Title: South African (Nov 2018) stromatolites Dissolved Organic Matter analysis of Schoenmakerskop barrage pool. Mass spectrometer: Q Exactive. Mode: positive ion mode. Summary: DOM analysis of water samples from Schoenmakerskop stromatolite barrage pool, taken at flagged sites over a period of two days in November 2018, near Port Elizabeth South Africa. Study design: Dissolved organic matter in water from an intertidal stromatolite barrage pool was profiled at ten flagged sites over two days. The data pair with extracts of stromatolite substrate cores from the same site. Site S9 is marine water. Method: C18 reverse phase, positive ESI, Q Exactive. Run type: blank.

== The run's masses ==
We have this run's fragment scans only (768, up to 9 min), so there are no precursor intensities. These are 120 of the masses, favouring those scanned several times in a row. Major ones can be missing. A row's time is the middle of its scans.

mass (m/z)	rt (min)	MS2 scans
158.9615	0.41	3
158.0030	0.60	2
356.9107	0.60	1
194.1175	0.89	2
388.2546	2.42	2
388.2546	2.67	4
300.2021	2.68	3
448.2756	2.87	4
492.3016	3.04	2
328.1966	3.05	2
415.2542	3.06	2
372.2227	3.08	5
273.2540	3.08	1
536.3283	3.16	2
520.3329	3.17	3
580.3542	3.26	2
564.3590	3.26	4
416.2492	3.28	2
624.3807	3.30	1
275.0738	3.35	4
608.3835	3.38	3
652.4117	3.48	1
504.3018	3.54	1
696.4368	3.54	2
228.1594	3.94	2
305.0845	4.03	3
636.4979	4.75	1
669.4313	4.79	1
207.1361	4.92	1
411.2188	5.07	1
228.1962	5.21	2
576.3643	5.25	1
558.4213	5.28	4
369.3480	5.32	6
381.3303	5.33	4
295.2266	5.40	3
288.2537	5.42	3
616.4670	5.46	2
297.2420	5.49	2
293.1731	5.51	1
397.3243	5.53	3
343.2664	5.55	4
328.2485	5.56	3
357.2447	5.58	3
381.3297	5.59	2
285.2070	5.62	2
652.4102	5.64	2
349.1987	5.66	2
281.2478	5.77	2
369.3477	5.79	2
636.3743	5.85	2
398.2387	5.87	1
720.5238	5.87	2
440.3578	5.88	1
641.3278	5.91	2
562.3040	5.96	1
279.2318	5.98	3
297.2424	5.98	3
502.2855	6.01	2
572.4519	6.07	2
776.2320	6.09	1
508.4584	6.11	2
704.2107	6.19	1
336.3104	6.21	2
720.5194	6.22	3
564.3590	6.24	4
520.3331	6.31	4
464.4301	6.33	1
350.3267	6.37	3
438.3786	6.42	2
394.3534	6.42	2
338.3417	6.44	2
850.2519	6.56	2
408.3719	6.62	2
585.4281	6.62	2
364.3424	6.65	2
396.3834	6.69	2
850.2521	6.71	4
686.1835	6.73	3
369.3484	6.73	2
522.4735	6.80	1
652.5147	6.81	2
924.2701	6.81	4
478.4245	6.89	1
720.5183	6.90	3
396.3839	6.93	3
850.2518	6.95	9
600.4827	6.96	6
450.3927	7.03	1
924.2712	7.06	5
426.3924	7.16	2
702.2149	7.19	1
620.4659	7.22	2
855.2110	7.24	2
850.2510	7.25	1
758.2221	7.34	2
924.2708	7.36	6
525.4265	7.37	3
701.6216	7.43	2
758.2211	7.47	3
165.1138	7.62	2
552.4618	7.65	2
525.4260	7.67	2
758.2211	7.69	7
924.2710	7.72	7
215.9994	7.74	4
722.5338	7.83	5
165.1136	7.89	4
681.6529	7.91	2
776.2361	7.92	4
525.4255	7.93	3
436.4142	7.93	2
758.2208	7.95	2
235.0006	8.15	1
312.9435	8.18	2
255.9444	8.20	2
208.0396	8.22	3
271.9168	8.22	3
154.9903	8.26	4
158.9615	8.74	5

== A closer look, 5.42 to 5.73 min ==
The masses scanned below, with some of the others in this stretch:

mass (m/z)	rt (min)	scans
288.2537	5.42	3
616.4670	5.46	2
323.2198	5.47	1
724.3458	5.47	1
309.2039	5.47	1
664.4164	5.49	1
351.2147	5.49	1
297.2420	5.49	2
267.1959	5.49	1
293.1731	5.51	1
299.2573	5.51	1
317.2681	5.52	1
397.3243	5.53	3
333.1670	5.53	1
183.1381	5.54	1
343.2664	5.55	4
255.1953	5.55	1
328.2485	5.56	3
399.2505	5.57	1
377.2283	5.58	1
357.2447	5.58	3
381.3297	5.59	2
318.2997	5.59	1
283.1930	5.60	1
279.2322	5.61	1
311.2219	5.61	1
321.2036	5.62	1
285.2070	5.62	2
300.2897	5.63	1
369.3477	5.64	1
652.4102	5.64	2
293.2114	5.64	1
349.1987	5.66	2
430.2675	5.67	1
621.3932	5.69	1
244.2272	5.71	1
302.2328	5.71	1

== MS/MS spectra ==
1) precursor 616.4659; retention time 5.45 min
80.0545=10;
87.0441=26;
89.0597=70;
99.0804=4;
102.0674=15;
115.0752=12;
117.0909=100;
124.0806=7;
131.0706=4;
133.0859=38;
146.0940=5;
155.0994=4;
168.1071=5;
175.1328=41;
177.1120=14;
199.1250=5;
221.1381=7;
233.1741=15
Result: Likely PPG (10), CC(O)COC(C)COC(C)COC(C)COC(C)COC(C)COC(C)COC(C)COC(C)COC(C)CO or a close isomer (C30H62O11, [M+NH4]+). Estimated probability 0.87.
Fragment ions:
- 87.0441 = C4H7O2+
- 89.0597 = C4H9O2+
- 99.0804 = C6H11O+
- 115.0752 = C6H11O2+
- 117.0909 = C6H13O2+
- 175.1328 = C9H19O3+
- 177.1120 = C8H17O4+
- 221.1381 = C10H21O5+
- 233.1741 = C12H25O4+
Candidates for C30H62O11 [M+NH4]+, with the chance of each:
- 0.46 PPG (10), CC(O)COC(C)COC(C)COC(C)COC(C)COC(C)COC(C)COC(C)COC(C)COC(C)CO
- 0.05 CC(O)COC(C)COC(C)COC(C)COC(C)COCC(C)OCC(C)OCC(C)OCC(C)OCC(C)O
- 0.49 something else

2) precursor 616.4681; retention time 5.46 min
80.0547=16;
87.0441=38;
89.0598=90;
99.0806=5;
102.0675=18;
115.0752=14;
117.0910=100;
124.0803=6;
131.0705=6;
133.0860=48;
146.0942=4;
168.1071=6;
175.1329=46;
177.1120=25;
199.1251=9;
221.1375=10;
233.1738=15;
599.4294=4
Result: By mass alone: 131.0705 C6H11O3+, 117.0910 C6H13O2+, 99.0806 C6H11O+, 89.0598 C4H9O2+, 87.0441 C4H7O2+.

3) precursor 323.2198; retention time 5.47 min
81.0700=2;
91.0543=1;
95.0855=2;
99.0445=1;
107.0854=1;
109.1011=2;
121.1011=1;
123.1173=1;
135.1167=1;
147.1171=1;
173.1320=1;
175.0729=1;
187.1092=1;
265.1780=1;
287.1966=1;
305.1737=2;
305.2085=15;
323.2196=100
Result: Precursor loses H2O to 305.2085. By mass alone: 173.1320 C13H17+, 135.1167 C10H15+, 123.1173 C9H15+, 121.1011 C9H13+, 109.1011 C8H13+, 107.0854 C8H11+, 99.0445 C5H7O2+, 95.0855 C7H11+, 91.0543 C7H7+, 81.0700 C6H9+. Candidate ion formulas, none certain: C17H32NaO4+, score 0.13.

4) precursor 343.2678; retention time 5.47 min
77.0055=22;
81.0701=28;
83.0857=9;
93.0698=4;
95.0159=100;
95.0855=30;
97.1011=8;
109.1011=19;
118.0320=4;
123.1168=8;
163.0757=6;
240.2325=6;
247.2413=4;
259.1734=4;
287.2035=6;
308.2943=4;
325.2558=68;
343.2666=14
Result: Likely formula C20H38O2S ([M+H]+, ion C20H39O2S+). Estimated probability 0.75.
Fragment ions:
- 77.0055 = C2H5OS+
- 81.0701 = C6H9+
- 83.0857 = C6H11+
- 95.0159 = C2H7O2S+
- 95.0855 = C7H11+
- 97.1011 = C7H13+
- 109.1011 = C8H13+
- 123.1168 = C9H15+
- 247.2413 = C18H31+
- 287.2035 = C16H31O2S+ (C4H8 lost)
- 325.2558 = C20H37OS+ (H2O lost)
- 343.2666 = C20H39O2S+ (precursor)
Candidates for C20H38O2S [M+H]+, with the chance of each:
- 0.18 CCCCCC=CCC=CCCCCCCCCS(=O)CCO (in silico)
- 0.82 something else

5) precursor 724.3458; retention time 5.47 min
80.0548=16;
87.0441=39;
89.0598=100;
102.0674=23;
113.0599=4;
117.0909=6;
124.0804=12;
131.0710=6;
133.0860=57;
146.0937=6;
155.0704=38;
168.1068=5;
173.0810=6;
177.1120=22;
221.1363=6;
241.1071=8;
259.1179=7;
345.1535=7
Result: By mass alone: 155.0704 C8H11O3+, 131.0710 C6H11O3+, 117.0909 C6H13O2+, 89.0598 C4H9O2+, 87.0441 C4H7O2+.

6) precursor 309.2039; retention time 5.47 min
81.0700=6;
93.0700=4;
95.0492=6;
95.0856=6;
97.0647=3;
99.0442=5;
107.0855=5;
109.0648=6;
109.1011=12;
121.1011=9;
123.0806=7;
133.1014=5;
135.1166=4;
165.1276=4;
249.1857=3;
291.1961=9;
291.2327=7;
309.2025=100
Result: By mass alone: 135.1166 C10H15+, 109.1011 C8H13+, 109.0648 C7H9O+, 107.0855 C8H11+, 99.0442 C5H7O2+, 97.0647 C6H9O+, 95.0856 C7H11+, 95.0492 C6H7O+, 93.0700 C7H9+, 81.0700 C6H9+.

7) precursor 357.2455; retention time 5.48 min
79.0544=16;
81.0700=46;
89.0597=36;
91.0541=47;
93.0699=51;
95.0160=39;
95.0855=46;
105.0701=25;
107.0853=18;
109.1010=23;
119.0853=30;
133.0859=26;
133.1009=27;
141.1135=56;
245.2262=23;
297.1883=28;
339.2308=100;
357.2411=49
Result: By mass alone: 141.1135 C6H13N4+, 119.0853 C9H11+, 109.1010 C8H13+, 107.0853 C8H11+, 105.0701 C8H9+, 95.0855 C7H11+, 93.0699 C7H9+, 91.0541 C7H7+, 89.0597 C4H9O2+, 81.0700 C6H9+, 79.0544 C6H7+.

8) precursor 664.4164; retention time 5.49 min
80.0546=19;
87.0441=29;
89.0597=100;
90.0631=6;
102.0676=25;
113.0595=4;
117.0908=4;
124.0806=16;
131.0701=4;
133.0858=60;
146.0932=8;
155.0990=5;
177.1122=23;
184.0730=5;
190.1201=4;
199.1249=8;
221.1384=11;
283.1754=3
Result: By mass alone: 89.0597 C4H9O2+, 87.0441 C4H7O2+.

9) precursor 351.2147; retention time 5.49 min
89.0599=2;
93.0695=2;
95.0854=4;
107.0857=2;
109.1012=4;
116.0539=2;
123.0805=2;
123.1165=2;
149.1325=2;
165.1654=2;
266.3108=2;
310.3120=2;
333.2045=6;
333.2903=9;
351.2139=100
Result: Precursor loses H2O to 333.2045. By mass alone: 149.1325 C11H17+, 123.1165 C9H15+, 123.0805 C8H11O+, 109.1012 C8H13+, 107.0857 C8H11+, 95.0854 C7H11+, 93.0695 C7H9+, 89.0599 C4H9O2+.

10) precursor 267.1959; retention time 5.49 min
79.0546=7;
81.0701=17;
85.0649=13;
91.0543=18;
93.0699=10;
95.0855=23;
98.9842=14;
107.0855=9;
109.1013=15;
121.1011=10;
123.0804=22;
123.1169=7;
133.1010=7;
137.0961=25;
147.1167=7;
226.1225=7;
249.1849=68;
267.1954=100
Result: The ion is C16H27O3+. Estimated probability 1.00.
Fragment ions:
- 79.0546 = C6H7+
- 81.0701 = C6H9+
- 85.0649 = C5H9O+
- 91.0543 = C7H7+
- 93.0699 = C7H9+
- 95.0855 = C7H11+
- 107.0855 = C8H11+
- 109.1013 = C8H13+
- 121.1011 = C9H13+
- 123.0804 = C8H11O+
- 123.1169 = C9H15+
- 137.0961 = C9H13O+
- 147.1167 = C11H15+
- 249.1849 = C16H25O2+ (H2O lost)
- 267.1954 = C16H27O3+ (precursor)

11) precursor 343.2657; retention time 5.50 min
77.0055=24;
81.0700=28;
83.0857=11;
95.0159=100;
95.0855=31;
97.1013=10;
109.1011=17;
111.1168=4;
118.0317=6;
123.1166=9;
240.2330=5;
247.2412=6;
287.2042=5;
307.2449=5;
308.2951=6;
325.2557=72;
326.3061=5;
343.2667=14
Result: Likely formula C20H38O2S ([M+H]+, ion C20H39O2S+). Estimated probability 0.75.
Fragment ions:
- 77.0055 = C2H5OS+
- 81.0700 = C6H9+
- 83.0857 = C6H11+
- 95.0159 = C2H7O2S+
- 95.0855 = C7H11+
- 97.1013 = C7H13+
- 109.1011 = C8H13+
- 123.1166 = C9H15+
- 247.2412 = C18H31+
- 287.2042 = C16H31O2S+ (C4H8 lost)
- 307.2449 = C20H35S+ (2 H2O lost)
- 325.2557 = C20H37OS+ (H2O lost)
- 343.2667 = C20H39O2S+ (precursor)
Candidates for C20H38O2S [M+H]+, with the chance of each:
- 0.18 CCCCCC=CCC=CCCCCCCCCS(=O)CCO (in silico)
- 0.82 something else

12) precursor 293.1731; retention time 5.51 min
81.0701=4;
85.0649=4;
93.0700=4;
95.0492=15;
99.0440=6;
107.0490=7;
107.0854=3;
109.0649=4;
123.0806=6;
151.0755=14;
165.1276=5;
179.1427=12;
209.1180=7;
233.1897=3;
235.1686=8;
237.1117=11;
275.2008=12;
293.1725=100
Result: By mass alone: 165.1276 C11H17O+, 123.0806 C8H11O+, 109.0649 C7H9O+, 107.0854 C8H11+, 99.0440 C5H7O2+, 95.0492 C6H7O+, 93.0700 C7H9+, 85.0649 C5H9O+, 81.0701 C6H9+.

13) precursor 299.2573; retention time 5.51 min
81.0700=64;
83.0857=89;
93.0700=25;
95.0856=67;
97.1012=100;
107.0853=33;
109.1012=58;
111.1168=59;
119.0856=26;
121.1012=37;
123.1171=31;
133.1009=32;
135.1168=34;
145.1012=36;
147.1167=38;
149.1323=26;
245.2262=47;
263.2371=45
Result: Likely formula C18H34O3 ([M+H]+, ion C18H35O3+). Estimated probability 0.79.
Fragment ions:
- 81.0700 = C6H9+
- 83.0857 = C6H11+
- 93.0700 = C7H9+
- 95.0856 = C7H11+
- 97.1012 = C7H13+
- 107.0853 = C8H11+
- 109.1012 = C8H13+
- 111.1168 = C8H15+
- 119.0856 = C9H11+
- 121.1012 = C9H13+
- 123.1171 = C9H15+
- 135.1168 = C10H15+
- 145.1012 = C11H13+
- 147.1167 = C11H15+
- 149.1323 = C11H17+
- 245.2262 = C18H29+ (3 H2O lost)
- 263.2371 = C18H31O+ (2 H2O lost)
Candidates for C18H34O3 [M+H]+, with the chance of each:
- 0.30 FA 18:1+1O, CCCCCCCCC1OC1CCCCCCCC(=O)O
- 0.05 10-Oxooctadecanoic acid, CCCCCCCCC(=O)CCCCCCCCC(=O)O
- 0.04 12-Oxooctadecanoic acid, CCCCCCC(=O)CCCCCCCCCCC(=O)O
- 0.61 something else

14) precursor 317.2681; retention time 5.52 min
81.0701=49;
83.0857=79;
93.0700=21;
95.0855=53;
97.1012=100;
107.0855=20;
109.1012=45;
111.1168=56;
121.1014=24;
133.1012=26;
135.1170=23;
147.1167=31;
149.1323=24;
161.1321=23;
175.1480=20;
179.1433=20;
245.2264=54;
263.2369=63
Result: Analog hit: 8-hydroxy-8-(3-octyloxiran-2-yl)octanoic acid | CCCCCCCCC1OC1C(O)CCCCCCC(=O)O | [M+H]+ | delta +2.0157 | +H2. Ion C18H37O4+, neutral C18H36O4. The scaffold is a hypothesis.
Fragment ions:
- 81.0701 = C6H9+
- 83.0857 = C6H11+
- 93.0700 = C7H9+
- 95.0855 = C7H11+
- 97.1012 = C7H13+
- 107.0855 = C8H11+
- 109.1012 = C8H13+
- 111.1168 = C8H15+
- 121.1014 = C9H13+
- 135.1170 = C10H15+
- 147.1167 = C11H15+
- 149.1323 = C11H17+
- 161.1321 = C12H17+
- 245.2264 = C18H29+
- 263.2369 = C18H31O+ (3 H2O lost)

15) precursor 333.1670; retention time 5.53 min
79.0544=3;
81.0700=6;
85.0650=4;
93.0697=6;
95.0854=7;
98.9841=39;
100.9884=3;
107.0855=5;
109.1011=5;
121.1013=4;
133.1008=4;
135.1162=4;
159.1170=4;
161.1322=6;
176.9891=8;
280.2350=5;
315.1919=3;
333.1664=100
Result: Ion formula probably C17H26NaO5+. Estimated probability 0.83.
Fragment ions:
- 79.0544 = C6H7+
- 81.0700 = C6H9+
- 85.0650 = C5H9O+
- 93.0697 = C7H9+
- 95.0854 = C7H11+
- 107.0855 = C8H11+
- 109.1011 = C8H13+
- 121.1013 = C9H13+
- 135.1162 = C10H15+
- 159.1170 = C12H15+
- 161.1322 = C12H17+
- 333.1664 = C17H26NaO5+ (precursor)

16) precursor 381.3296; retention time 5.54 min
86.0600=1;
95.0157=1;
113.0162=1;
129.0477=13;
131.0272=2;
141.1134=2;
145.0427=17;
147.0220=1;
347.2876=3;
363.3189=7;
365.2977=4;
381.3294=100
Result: Precursor loses H2O to 363.3189. By mass alone: 141.1134 C6H13N4+, 86.0600 C4H8NO+.

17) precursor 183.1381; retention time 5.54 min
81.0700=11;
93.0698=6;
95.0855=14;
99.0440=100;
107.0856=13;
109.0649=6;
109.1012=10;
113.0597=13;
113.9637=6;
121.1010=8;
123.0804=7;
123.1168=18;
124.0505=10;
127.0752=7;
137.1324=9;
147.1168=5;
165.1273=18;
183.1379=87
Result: Likely formula C11H18O2 ([M+H]+, ion C11H19O2+). Estimated probability 0.89.
Fragment ions:
- 81.0700 = C6H9+
- 93.0698 = C7H9+ (C4H10O2 lost)
- 95.0855 = C7H11+ (C4H8O2 lost)
- 99.0440 = C5H7O2+ (C6H12 lost)
- 107.0856 = C8H11+ (C3H8O2 lost)
- 109.0649 = C7H9O+ (C4H10O lost)
- 109.1012 = C8H13+ (C3H6O2 lost)
- 113.0597 = C6H9O2+ (C5H10 lost)
- 121.1010 = C9H13+ (C2H6O2 lost)
- 123.0804 = C8H11O+ (C3H8O lost)
- 123.1168 = C9H15+ (C2H4O2 lost)
- 127.0752 = C7H11O2+ (C4H8 lost)
- 137.1324 = C10H17+ (CH2O2 lost)
- 147.1168 = C11H15+ (2 H2O lost)
- 165.1273 = C11H17O+ (H2O lost)
- 183.1379 = C11H19O2+ (precursor)

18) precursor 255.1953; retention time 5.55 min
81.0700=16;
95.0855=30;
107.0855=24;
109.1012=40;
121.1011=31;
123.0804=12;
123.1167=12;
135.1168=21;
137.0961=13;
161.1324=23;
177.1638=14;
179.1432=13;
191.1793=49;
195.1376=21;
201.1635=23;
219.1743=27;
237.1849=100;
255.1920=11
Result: Level 3: related to FA 18:2;O, with -C3H6 (-42.0470 Da). Formula C15H26O3, [M+H]+. Probably C3H6 fewer (shorter chain); the site is not known. The link is tentative.
Fragment ions:
- 81.0700 = C6H9+
- 95.0855 = C7H11+
- 107.0855 = C8H11+
- 109.1012 = C8H13+
- 121.1011 = C9H13+
- 123.0804 = C8H11O+
- 123.1167 = C9H15+
- 135.1168 = C10H15+
- 137.0961 = C9H13O+
- 161.1324 = C12H17+
- 177.1638 = C13H21+ (C2H6O3 lost)
- 179.1432 = C12H19O+ (C3H8O2 lost)
- 191.1793 = C14H23+ (CH2O2 + H2O lost)
- 195.1376 = C12H19O2+ (C3H8O lost)
- 201.1635 = C15H21+ (3 H2O lost)
- 219.1743 = C15H23O+ (2 H2O lost)
- 237.1849 = C15H25O2+ (H2O lost)

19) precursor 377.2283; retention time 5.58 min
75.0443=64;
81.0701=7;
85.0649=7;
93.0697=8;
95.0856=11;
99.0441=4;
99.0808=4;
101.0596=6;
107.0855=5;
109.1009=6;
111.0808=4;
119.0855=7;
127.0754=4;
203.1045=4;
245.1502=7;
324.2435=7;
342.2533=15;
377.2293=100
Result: By mass alone: 127.0754 C7H11O2+, 119.0855 C9H11+, 111.0808 C7H11O+, 109.1009 C8H13+, 107.0855 C8H11+, 101.0596 C5H9O2+, 99.0808 C6H11O+, 99.0441 C5H7O2+, 95.0856 C7H11+, 93.0697 C7H9+, 85.0649 C5H9O+, 81.0701 C6H9+, 75.0443 C3H7O2+. Candidate ion formulas, none certain: C17H33N2O7+, score 0.34.

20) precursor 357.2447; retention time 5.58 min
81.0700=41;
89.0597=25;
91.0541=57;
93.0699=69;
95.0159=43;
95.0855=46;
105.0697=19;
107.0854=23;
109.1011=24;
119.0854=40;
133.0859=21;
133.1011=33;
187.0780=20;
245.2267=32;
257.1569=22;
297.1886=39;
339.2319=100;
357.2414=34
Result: Ion formula probably C23H33O3+. This scan alone may not settle the call. Estimated probability 0.88.
Fragment ions:
- 81.0700 = C6H9+
- 91.0541 = C7H7+
- 93.0699 = C7H9+
- 95.0855 = C7H11+
- 105.0697 = C8H9+
- 107.0854 = C8H11+
- 109.1011 = C8H13+
- 119.0854 = C9H11+
- 245.2267 = C18H29+
- 339.2319 = C23H31O2+ (H2O lost)
- 357.2414 = C23H33O3+ (precursor)
Candidates, with the chance of each:
- 0.12 beta-Anhydroepidigitoxigenin, CC12CCC3C(CCC4CC(O)CCC43C)C1=CCC2C1=CC(=O)OC1 as [M+H]+
- 0.05 Digitoxigenin, CC12CCC(O)CC1CCC1C2CCC2(C)C(C3=CC(=O)OC3)CCC12O as [M+H-H2O]+
- 0.04 CC12CCCCC1CCC1C2CCC2(C=O)C(C3=CC(=O)OC3)CCC12 as [M+H]+
- 0.04 CC12CCCCC1CCC1C2CC2OCC23C(C2=CC(=O)OC2)CCC13 as [M+H]+
- 0.03 CC12CCC(O)CC1CCC1C2CCC2(C)C(C3=CCOC3=O)CCC12O as [M+H-H2O]+
- 0.72 something else

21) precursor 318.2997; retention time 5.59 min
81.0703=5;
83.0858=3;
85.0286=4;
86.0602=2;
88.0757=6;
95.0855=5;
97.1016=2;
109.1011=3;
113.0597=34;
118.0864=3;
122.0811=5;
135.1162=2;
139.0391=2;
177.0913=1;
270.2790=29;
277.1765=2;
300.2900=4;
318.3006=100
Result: Ion formula probably C18H40NO3+. Estimated probability 0.86.
Fragment ions:
- 81.0703 = C6H9+
- 83.0858 = C6H11+
- 85.0286 = C4H5O2+
- 86.0602 = C4H8NO+
- 88.0757 = C4H10NO+
- 95.0855 = C7H11+
- 97.1016 = C7H13+
- 109.1011 = C8H13+
- 113.0597 = C6H9O2+
- 118.0864 = C5H12NO2+
- 122.0811 = C4H12NO3+
- 135.1162 = C10H15+
- 270.2790 = C17H36NO+ (CH4O2 lost)
- 300.2900 = C18H38NO2+ (H2O lost)
- 318.3006 = C18H40NO3+ (precursor)

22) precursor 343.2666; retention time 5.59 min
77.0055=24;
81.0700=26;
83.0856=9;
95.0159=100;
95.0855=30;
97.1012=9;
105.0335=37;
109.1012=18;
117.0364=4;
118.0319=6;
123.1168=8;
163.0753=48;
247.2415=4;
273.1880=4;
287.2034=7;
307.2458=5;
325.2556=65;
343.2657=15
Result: Ion formula probably C20H39O2S+. This scan alone may not settle the call. Estimated probability 0.72.
Fragment ions:
- 77.0055 = C2H5OS+
- 81.0700 = C6H9+
- 83.0856 = C6H11+
- 95.0159 = C2H7O2S+
- 95.0855 = C7H11+
- 97.1012 = C7H13+
- 109.1012 = C8H13+
- 117.0364 = C5H9OS+
- 123.1168 = C9H15+
- 247.2415 = C18H31+
- 273.1880 = C15H29O2S+ (C5H10 lost)
- 287.2034 = C16H31O2S+ (C4H8 lost)
- 307.2458 = C20H35S+ (2 H2O lost)
- 325.2556 = C20H37OS+ (H2O lost)
- 343.2657 = C20H39O2S+ (precursor)

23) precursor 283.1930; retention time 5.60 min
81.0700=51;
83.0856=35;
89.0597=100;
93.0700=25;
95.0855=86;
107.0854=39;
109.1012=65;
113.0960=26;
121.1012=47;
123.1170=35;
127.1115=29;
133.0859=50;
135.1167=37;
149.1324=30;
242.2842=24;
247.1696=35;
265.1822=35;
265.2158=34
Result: Precursor loses H2O to 265.1822. By mass alone: 149.1324 C11H17+, 135.1167 C10H15+, 123.1170 C9H15+, 121.1012 C9H13+, 109.1012 C8H13+, 107.0854 C8H11+, 95.0855 C7H11+, 93.0700 C7H9+, 83.0856 C6H11+, 81.0700 C6H9+.

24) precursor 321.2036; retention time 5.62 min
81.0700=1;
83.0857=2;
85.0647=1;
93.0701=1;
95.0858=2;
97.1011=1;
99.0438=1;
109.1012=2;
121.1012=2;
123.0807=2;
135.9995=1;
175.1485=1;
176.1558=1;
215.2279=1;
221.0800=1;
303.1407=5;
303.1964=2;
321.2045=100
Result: By mass alone: 123.0807 C8H11O+, 121.1012 C9H13+, 109.1012 C8H13+, 97.1011 C7H13+, 95.0858 C7H11+, 93.0701 C7H9+, 83.0857 C6H11+, 81.0700 C6H9+.

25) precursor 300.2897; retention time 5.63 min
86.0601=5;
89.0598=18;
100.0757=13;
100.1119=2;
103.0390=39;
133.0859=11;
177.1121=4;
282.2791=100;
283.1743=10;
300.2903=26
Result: A weak lead: SPB 18:1;O2, C18H37NO2, [M+H]+. Estimated probability 0.54.
Fragment ions:
- 86.0601 = C4H8NO+
- 100.0757 = C5H10NO+
- 282.2791 = C18H36NO+ (H2O lost)
- 300.2903 = C18H38NO2+ (precursor)

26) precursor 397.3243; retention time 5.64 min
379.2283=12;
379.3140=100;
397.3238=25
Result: Precursor loses H2O to 379.3140. Candidate ion formulas, none certain: C23H45N2OS+, score 0.34.

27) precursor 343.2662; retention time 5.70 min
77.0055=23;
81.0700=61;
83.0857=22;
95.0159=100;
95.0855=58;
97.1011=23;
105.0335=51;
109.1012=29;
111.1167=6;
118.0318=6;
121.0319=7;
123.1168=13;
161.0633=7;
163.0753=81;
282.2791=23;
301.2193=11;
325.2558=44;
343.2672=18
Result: Ion formula probably C20H39O2S+. This scan alone may not settle the call. Estimated probability 0.69.
Fragment ions:
- 77.0055 = C2H5OS+
- 81.0700 = C6H9+
- 83.0857 = C6H11+
- 95.0159 = C2H7O2S+
- 95.0855 = C7H11+
- 97.1011 = C7H13+
- 109.1012 = C8H13+
- 111.1167 = C8H15+
- 121.0319 = C4H9O2S+
- 123.1168 = C9H15+
- 161.0633 = C7H13O2S+
- 301.2193 = C17H33O2S+ (C3H6 lost)
- 325.2558 = C20H37OS+ (H2O lost)
- 343.2672 = C20H39O2S+ (precursor)
Candidates for C20H38O2S [M+H]+, with the chance of each:
- 0.11 CCCCCC=CCC=CCCCCCCCCS(=O)CCO (in silico)
- 0.89 something else

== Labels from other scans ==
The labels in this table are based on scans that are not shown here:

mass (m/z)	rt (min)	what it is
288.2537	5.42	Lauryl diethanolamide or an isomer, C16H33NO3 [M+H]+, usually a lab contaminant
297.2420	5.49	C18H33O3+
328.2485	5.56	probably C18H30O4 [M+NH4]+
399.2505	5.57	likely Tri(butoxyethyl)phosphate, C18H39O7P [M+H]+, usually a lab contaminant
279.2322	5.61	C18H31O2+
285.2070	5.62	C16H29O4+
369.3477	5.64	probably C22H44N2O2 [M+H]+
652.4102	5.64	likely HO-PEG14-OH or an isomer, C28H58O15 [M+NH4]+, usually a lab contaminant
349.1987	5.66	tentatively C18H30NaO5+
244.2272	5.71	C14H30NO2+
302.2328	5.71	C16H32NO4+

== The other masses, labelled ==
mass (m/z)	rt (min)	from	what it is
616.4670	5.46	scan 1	likely PPG (10) or an isomer, C30H62O11 [M+NH4]+, usually a lab contaminant
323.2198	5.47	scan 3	no label
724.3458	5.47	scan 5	no label
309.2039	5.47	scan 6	no label
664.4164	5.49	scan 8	no label
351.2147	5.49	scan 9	no label
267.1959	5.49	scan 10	C16H27O3+
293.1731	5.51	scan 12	no label
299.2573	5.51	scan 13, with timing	probably [M+H-H2O]+ of the molecule that gives 317.2681 (C18H36O4)
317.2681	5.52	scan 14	probably C18H36O4 [M+H]+
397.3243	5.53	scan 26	no label
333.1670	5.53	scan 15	tentatively C17H26NaO5+
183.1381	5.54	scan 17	probably C11H18O2 [M+H]+
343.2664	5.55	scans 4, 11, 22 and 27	probably C20H38O2S [M+H]+
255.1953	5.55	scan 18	probably C15H26O3 [M+H]+
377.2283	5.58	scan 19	no label
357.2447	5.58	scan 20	tentatively C23H33O3+
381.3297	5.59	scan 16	no label
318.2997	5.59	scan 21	tentatively C18H40NO3+
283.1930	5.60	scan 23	no label
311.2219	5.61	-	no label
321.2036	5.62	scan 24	no label
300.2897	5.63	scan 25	tentatively SPB 18:1;O2, C18H37NO2 [M+H]+
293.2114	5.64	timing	probably [M+H-H2O]+ of the molecule that gives 328.2485 (C18H30O4)
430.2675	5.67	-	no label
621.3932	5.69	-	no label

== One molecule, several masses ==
- At 5.52 min, 2 masses probably come from one molecule, C18H36O4: 317.2681 [M+H]+ and 299.2573 [M+H-H2O]+.
- At 5.56 min, 2 masses probably come from one molecule, C18H30O4: 328.2485 [M+NH4]+ and 293.2114 [M+H-H2O]+.